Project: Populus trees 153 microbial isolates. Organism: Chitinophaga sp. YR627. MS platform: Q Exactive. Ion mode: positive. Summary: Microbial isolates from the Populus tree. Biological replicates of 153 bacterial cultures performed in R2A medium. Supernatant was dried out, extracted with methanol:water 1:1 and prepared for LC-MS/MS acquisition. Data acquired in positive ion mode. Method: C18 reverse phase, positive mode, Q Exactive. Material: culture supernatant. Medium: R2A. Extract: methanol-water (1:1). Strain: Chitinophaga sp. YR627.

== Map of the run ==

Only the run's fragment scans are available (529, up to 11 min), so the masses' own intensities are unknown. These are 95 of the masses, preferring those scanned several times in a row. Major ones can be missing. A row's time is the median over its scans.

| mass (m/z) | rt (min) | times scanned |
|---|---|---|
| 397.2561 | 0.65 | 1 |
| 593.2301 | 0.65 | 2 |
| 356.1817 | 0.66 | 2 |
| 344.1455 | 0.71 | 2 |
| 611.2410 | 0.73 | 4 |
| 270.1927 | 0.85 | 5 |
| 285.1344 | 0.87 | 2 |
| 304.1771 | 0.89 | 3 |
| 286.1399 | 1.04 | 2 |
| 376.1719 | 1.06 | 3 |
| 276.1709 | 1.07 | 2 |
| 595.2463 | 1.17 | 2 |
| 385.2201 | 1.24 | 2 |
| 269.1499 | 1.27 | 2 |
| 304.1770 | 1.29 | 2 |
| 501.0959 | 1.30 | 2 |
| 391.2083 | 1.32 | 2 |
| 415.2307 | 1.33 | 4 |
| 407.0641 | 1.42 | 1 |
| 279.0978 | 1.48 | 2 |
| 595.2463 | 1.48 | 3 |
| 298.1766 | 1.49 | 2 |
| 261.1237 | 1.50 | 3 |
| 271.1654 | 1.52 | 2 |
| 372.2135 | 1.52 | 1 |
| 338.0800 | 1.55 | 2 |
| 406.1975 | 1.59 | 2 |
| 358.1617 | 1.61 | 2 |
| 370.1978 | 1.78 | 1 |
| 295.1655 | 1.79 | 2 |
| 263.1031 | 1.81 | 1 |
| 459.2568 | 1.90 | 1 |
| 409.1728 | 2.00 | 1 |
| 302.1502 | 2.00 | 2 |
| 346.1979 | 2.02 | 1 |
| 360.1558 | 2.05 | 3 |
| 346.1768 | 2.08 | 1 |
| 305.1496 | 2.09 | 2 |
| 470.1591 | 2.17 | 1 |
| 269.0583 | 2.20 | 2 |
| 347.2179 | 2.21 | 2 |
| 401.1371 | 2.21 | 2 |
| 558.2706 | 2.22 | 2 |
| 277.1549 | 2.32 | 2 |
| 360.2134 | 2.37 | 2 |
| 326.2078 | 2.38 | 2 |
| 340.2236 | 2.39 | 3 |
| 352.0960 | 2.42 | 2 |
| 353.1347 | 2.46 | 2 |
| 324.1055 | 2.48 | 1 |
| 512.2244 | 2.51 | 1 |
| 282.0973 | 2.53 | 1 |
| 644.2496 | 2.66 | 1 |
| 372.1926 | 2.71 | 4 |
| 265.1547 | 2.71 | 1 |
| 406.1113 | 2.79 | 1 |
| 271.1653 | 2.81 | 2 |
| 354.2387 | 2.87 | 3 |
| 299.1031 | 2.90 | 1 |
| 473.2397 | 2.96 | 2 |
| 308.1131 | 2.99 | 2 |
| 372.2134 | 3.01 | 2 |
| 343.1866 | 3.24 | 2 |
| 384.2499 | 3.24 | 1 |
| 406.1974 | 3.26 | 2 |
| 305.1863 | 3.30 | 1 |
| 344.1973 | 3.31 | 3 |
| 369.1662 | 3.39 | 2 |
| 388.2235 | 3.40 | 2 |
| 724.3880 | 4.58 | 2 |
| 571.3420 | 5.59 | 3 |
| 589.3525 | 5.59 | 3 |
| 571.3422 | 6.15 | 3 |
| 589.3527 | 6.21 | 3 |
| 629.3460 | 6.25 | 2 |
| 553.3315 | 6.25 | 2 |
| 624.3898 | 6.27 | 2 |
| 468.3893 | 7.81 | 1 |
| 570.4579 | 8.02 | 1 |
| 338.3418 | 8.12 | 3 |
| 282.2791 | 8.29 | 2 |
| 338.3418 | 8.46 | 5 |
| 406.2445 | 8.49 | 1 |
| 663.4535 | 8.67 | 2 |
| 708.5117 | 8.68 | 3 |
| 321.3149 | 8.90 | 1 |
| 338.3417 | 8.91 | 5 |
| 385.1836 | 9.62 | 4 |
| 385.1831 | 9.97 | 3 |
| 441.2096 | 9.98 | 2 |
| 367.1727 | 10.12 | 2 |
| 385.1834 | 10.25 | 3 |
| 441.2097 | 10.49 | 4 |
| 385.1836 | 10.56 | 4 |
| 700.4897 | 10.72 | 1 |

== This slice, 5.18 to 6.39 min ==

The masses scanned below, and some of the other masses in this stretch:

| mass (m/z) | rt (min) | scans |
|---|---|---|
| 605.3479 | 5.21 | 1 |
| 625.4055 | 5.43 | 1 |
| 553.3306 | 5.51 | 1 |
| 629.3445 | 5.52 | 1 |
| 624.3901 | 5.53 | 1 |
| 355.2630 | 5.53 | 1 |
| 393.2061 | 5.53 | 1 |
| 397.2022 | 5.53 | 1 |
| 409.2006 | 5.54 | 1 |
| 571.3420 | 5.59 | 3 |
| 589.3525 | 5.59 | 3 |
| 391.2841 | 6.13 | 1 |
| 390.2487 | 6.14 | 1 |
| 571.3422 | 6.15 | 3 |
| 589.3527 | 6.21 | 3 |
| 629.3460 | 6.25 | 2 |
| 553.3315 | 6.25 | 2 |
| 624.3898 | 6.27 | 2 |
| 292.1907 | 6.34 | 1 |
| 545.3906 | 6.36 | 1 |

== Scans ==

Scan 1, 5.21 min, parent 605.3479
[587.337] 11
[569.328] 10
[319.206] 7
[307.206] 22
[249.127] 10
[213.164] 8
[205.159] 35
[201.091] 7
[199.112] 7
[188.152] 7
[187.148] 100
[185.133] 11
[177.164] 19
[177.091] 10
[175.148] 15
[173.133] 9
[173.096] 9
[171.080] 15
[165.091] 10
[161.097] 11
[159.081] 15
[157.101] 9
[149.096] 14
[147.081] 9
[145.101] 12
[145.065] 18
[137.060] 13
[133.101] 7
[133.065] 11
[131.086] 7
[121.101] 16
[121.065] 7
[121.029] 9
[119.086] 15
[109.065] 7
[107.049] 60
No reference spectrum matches. Candidate ion formulas, none certain: C37H49O7+, score 0.87. The first would be C37H48O7 as [M+H]+. Precursor loses H2O to 587.337, 2 H2O to 569.328. Small ions: 149.096 C10H13O+, 137.060 C8H9O2+, 121.101 C9H13+, 119.086 C9H11+, 107.049 C7H7O+.

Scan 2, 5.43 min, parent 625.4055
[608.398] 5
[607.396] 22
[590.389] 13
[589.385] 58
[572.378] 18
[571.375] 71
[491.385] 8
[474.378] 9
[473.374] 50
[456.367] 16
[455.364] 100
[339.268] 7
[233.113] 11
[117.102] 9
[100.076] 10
C33H57N2O9+; most likely C33H56N2O9 as [M+H]+. No structure assigned. Estimated probability 0.93. Class: Steroids and steroid derivatives.

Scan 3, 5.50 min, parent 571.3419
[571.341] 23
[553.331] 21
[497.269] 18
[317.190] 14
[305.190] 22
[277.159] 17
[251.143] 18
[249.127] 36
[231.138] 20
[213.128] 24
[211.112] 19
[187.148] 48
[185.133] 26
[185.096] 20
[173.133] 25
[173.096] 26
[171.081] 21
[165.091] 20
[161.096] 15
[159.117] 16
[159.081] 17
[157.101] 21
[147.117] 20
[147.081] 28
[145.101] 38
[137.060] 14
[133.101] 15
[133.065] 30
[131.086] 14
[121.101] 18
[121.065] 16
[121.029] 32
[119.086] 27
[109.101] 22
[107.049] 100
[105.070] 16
Tentative composition C37H47O5+. Estimated probability 0.82.

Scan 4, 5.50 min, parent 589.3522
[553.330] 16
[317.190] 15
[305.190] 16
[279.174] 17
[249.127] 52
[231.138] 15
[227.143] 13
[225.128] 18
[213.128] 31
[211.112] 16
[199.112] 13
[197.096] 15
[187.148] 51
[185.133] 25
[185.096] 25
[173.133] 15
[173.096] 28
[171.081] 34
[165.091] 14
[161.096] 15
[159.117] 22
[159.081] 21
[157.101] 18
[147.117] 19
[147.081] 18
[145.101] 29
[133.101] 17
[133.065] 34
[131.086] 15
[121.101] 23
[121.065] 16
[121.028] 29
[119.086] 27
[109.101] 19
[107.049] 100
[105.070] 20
C37H49O6+; most likely C37H48O6 as [M+H]+. No structure assigned. Estimated probability 0.82.
Candidates for C37H48O6 [M+H]+, with the chance of each:
0.14 Elansolid A, CC1=CCC(O)C(C)C(O)C=CC=CC=CC2C(C)=CC3C(C2C(c2ccc(O)cc2)OC(=O)C=C1)C(C)(C)CC3(C)O
0.07 Elansolid D, CC(C=CC(=O)O)=CCC(O)C(C)C=CC=CC=CC1OC(c2ccc(O)cc2)C2C1C(C)=CC1C2C(C)(C)CC1(C)O
0.79 none of these

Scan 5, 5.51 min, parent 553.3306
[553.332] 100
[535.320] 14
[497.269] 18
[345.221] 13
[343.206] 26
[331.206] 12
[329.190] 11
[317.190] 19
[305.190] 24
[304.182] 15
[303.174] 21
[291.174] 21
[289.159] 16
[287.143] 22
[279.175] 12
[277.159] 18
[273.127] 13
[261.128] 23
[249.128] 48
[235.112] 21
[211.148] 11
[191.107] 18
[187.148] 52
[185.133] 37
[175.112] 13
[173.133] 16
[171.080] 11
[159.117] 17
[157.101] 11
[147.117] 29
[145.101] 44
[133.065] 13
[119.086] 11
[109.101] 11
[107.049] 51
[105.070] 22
Tentative composition C37H45O4+. This ion alone may not settle the call. Estimated probability 0.80.

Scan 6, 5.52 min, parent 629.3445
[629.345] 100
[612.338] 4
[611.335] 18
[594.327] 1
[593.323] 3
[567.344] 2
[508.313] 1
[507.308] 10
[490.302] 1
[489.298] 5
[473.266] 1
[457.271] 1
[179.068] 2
[M+Na]+ of C37H50O7; a weak lead is Elansolid B1, CC(C=CC(=O)O)=CCC(O)C(C)C(O)C=CC=CC=CC1C(C)=CC2C(C1C(O)c1ccc(O)cc1)C(C)(C)CC2(C)O or something close to it. Estimated probability 0.51.
Candidates for C37H50O7 [M+Na]+, with the chance of each:
0.49 Elansolid B1, CC(C=CC(=O)O)=CCC(O)C(C)C(O)C=CC=CC=CC1C(C)=CC2C(C1C(O)c1ccc(O)cc1)C(C)(C)CC2(C)O
0.51 none of these

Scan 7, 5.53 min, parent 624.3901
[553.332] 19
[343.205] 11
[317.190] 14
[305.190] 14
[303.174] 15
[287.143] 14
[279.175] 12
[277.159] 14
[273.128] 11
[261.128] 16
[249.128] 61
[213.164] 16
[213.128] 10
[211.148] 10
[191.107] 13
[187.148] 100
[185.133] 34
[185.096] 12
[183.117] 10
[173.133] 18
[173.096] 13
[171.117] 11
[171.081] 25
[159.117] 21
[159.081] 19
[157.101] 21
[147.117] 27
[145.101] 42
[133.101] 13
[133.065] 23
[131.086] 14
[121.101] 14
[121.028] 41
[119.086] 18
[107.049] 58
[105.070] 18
Comes out with scan 6, and the two masses fit one molecule, C37H50O7, as [M+Na]+ there and [M+NH4]+ here. [M+NH4]+ of C37H50O7; a weak lead is Elansolid B1, CC(C=CC(=O)O)=CCC(O)C(C)C(O)C=CC=CC=CC1C(C)=CC2C(C1C(O)c1ccc(O)cc1)C(C)(C)CC2(C)O or something close to it. Estimated probability 0.52.
Candidates for C37H50O7 [M+NH4]+, with the chance of each:
0.29 Elansolid B1, CC(C=CC(=O)O)=CCC(O)C(C)C(O)C=CC=CC=CC1C(C)=CC2C(C1C(O)c1ccc(O)cc1)C(C)(C)CC2(C)O
0.71 none of these

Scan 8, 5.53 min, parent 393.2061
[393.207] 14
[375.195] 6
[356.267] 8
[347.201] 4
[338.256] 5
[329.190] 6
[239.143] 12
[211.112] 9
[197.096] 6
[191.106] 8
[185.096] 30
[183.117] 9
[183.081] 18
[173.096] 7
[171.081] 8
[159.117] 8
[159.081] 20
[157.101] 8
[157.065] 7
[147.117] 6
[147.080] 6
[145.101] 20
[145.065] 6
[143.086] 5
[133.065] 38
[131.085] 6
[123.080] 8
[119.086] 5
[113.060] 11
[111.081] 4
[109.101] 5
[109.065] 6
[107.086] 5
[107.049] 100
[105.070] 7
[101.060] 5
The ion is C25H29O4+. Estimated probability 0.99.

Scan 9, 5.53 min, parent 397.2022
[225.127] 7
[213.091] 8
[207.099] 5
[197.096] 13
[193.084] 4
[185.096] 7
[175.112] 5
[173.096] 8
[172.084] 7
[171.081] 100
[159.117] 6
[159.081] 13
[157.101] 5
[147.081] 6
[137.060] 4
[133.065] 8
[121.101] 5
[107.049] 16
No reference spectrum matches. Candidate ion formulas, none certain: C24H29O5+, score 0.13. Small ions: 159.117 C12H15+, 121.101 C9H13+, 107.049 C7H7O+.

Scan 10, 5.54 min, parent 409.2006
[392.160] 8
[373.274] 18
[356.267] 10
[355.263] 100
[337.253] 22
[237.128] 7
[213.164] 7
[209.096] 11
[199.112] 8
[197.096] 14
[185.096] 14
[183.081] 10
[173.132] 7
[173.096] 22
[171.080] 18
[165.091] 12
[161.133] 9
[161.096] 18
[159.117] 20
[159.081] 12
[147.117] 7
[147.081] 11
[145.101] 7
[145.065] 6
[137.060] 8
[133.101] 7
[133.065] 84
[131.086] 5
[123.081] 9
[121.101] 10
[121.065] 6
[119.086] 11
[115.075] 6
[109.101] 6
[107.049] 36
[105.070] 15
Tentative composition C25H29O5+. Estimated probability 0.77.

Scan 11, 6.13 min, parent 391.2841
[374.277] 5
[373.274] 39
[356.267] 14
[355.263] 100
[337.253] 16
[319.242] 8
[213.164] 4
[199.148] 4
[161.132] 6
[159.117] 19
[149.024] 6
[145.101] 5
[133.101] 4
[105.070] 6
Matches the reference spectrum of cholic acid. Formula C24H40O5, ion [M+H-H2O]+, structure CC(CCC(=O)O)C1CCC2C3C(O)CC4CC(O)CCC4(C)C3CC(O)C12C. The isomer Muricholic acid (CC(CCC(=O)O)C1CCC2C3C(O)C(O)C4CC(O)CCC4(C)C3CCC12C) fits about as well. Belongs to Steroids and steroid derivatives.

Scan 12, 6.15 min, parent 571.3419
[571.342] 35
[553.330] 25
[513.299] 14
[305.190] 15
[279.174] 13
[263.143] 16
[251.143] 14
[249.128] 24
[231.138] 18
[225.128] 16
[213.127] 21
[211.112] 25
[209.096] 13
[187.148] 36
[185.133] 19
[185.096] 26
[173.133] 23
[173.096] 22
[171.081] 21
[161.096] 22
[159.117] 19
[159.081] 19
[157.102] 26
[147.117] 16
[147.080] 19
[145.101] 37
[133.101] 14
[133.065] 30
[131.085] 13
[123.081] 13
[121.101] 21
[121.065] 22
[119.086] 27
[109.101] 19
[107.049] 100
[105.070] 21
Tentative composition C37H47O5+. Estimated probability 0.82.

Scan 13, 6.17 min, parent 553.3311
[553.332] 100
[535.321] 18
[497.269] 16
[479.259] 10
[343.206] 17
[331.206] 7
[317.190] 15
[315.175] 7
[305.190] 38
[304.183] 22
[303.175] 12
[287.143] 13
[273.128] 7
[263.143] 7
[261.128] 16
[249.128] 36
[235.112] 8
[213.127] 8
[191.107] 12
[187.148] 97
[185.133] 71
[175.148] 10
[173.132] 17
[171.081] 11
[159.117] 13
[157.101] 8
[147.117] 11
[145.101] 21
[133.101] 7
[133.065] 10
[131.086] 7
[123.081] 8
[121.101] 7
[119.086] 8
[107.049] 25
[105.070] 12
Tentative composition C37H45O4+. This ion alone may not settle the call. Estimated probability 0.81.

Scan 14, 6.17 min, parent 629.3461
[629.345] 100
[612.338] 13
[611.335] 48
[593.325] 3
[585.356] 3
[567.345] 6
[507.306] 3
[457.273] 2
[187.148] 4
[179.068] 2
[M+Na]+ of C37H50O7; a weak lead is Elansolid B1, CC(C=CC(=O)O)=CCC(O)C(C)C(O)C=CC=CC=CC1C(C)=CC2C(C1C(O)c1ccc(O)cc1)C(C)(C)CC2(C)O or something close to it. Estimated probability 0.50.
Candidates for C37H50O7 [M+Na]+, with the chance of each:
0.30 Elansolid B1, CC(C=CC(=O)O)=CCC(O)C(C)C(O)C=CC=CC=CC1C(C)=CC2C(C1C(O)c1ccc(O)cc1)C(C)(C)CC2(C)O
0.70 none of these

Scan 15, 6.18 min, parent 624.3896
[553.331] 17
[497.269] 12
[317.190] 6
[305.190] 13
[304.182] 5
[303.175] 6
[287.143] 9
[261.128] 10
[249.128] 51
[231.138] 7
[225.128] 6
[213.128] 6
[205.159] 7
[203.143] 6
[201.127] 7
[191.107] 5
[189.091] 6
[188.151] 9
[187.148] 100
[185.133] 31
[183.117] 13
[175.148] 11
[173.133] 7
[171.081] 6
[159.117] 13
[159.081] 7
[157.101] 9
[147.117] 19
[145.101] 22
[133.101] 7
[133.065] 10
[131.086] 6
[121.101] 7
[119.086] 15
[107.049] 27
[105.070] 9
Elutes with scan 14, and together they fit one molecule, C37H50O7, as [M+Na]+ there and [M+NH4]+ here. [M+NH4]+ of C37H50O7; a weak lead is Elansolid B1, CC(C=CC(=O)O)=CCC(O)C(C)C(O)C=CC=CC=CC1C(C)=CC2C(C1C(O)c1ccc(O)cc1)C(C)(C)CC2(C)O or something close to it. Estimated probability 0.52.
Candidates for C37H50O7 [M+NH4]+, with the chance of each:
0.25 Elansolid B1, CC(C=CC(=O)O)=CCC(O)C(C)C(O)C=CC=CC=CC1C(C)=CC2C(C1C(O)c1ccc(O)cc1)C(C)(C)CC2(C)O
0.75 none of these

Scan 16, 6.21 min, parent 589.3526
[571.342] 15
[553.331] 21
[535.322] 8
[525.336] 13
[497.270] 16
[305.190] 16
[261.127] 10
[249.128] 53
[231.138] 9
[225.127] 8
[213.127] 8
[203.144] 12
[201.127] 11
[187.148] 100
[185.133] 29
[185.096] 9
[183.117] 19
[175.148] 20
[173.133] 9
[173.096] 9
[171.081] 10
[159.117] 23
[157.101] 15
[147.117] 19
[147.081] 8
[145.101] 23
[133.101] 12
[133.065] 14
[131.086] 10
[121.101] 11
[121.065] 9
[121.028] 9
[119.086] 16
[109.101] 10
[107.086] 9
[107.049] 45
The ion is C37H49O6+. Estimated probability 0.95.

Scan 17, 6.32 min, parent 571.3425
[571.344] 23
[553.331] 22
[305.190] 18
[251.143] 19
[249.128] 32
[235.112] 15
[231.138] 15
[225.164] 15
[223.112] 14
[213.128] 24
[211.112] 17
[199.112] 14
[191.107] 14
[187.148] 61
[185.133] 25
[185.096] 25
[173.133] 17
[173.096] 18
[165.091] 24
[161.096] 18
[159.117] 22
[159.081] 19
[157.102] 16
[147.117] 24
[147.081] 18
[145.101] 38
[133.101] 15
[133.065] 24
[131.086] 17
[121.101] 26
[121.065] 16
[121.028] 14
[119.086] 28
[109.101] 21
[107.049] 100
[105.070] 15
Tentative composition C37H47O5+. Estimated probability 0.82.

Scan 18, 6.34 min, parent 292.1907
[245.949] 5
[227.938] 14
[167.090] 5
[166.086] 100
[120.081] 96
[M+H]+ of Phe-C8:0 (C17H25NO3); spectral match. CCCCCCCC(=O)NC(Cc1ccccc1)C(=O)O

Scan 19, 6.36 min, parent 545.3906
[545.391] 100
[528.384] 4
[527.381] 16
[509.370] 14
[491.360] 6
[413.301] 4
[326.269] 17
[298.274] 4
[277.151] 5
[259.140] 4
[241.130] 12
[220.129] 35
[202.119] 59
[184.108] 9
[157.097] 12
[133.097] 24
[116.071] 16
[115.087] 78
C27H53N4O7+; most likely C27H52N4O7 as [M+H]+. No structure assigned. Estimated probability 1.00.
Candidates for C27H52N4O7 [M+H]+, with the chance of each:
0.16 CC(C)CCCCCCCCCCCC(O)CC(=O)NCC(=O)NC(CO)C(=O)NC(CCCN)C(=O)O
0.11 CCCCCCCCCCCCCCC(O)CC(=O)NCC(=O)NC(CO)C(=O)NC(CCCN)C(=O)O (in silico)
0.73 none of these

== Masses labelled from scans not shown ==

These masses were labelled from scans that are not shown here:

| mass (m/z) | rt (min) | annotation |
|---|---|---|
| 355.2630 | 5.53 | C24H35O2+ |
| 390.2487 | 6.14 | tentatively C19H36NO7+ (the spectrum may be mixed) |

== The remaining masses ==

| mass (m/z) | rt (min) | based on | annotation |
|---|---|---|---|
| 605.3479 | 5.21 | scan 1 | unknown |
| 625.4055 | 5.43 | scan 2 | probably C33H56N2O9 [M+H]+ |
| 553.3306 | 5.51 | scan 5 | tentatively C37H45O4+ |
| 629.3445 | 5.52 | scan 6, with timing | probably [M+Na]+ of the molecule that gives 624.3901 (tentatively Elansolid B1 or an isomer) |
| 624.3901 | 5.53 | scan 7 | tentatively Elansolid B1 or an isomer, C37H50O7 [M+NH4]+ |
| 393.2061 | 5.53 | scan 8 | C25H29O4+ |
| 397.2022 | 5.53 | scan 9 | unknown |
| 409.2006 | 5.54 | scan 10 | tentatively C25H29O5+ |
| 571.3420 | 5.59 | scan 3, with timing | probably [M+H-2H2O]+ of the molecule that gives 624.3901 (tentatively Elansolid B1 or an isomer) |
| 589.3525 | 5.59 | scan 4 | probably C37H48O6 [M+H]+ |
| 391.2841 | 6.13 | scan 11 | putatively cholic acid or an isomer, C24H40O5 [M+H-H2O]+ |
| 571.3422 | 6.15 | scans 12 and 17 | tentatively C37H47O5+ |
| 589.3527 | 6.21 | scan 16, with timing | probably [M+H-H2O]+ of the molecule that gives 624.3898 (tentatively Elansolid B1 or an isomer) |
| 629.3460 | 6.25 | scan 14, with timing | probably [M+Na]+ of the molecule that gives 624.3898 (tentatively Elansolid B1 or an isomer) |
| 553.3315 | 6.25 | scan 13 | tentatively C37H45O4+ |
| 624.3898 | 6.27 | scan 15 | tentatively Elansolid B1 or an isomer, C37H50O7 [M+NH4]+ |
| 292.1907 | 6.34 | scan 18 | putatively Phe-C8:0, C17H25NO3 [M+H]+ |
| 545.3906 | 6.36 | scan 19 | probably C27H52N4O7 [M+H]+ |

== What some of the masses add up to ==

- At 5.53 min, 3 masses probably come from one molecule, tentatively Elansolid B1 or an isomer (C37H50O7): 624.3901 [M+NH4]+, 629.3445 [M+Na]+ and 571.3420 [M+H-2H2O]+.
- At 6.27 min, 3 masses probably come from one molecule, tentatively Elansolid B1 or an isomer (C37H50O7): 624.3898 [M+NH4]+, 629.3460 [M+Na]+ and 589.3527 [M+H-H2O]+.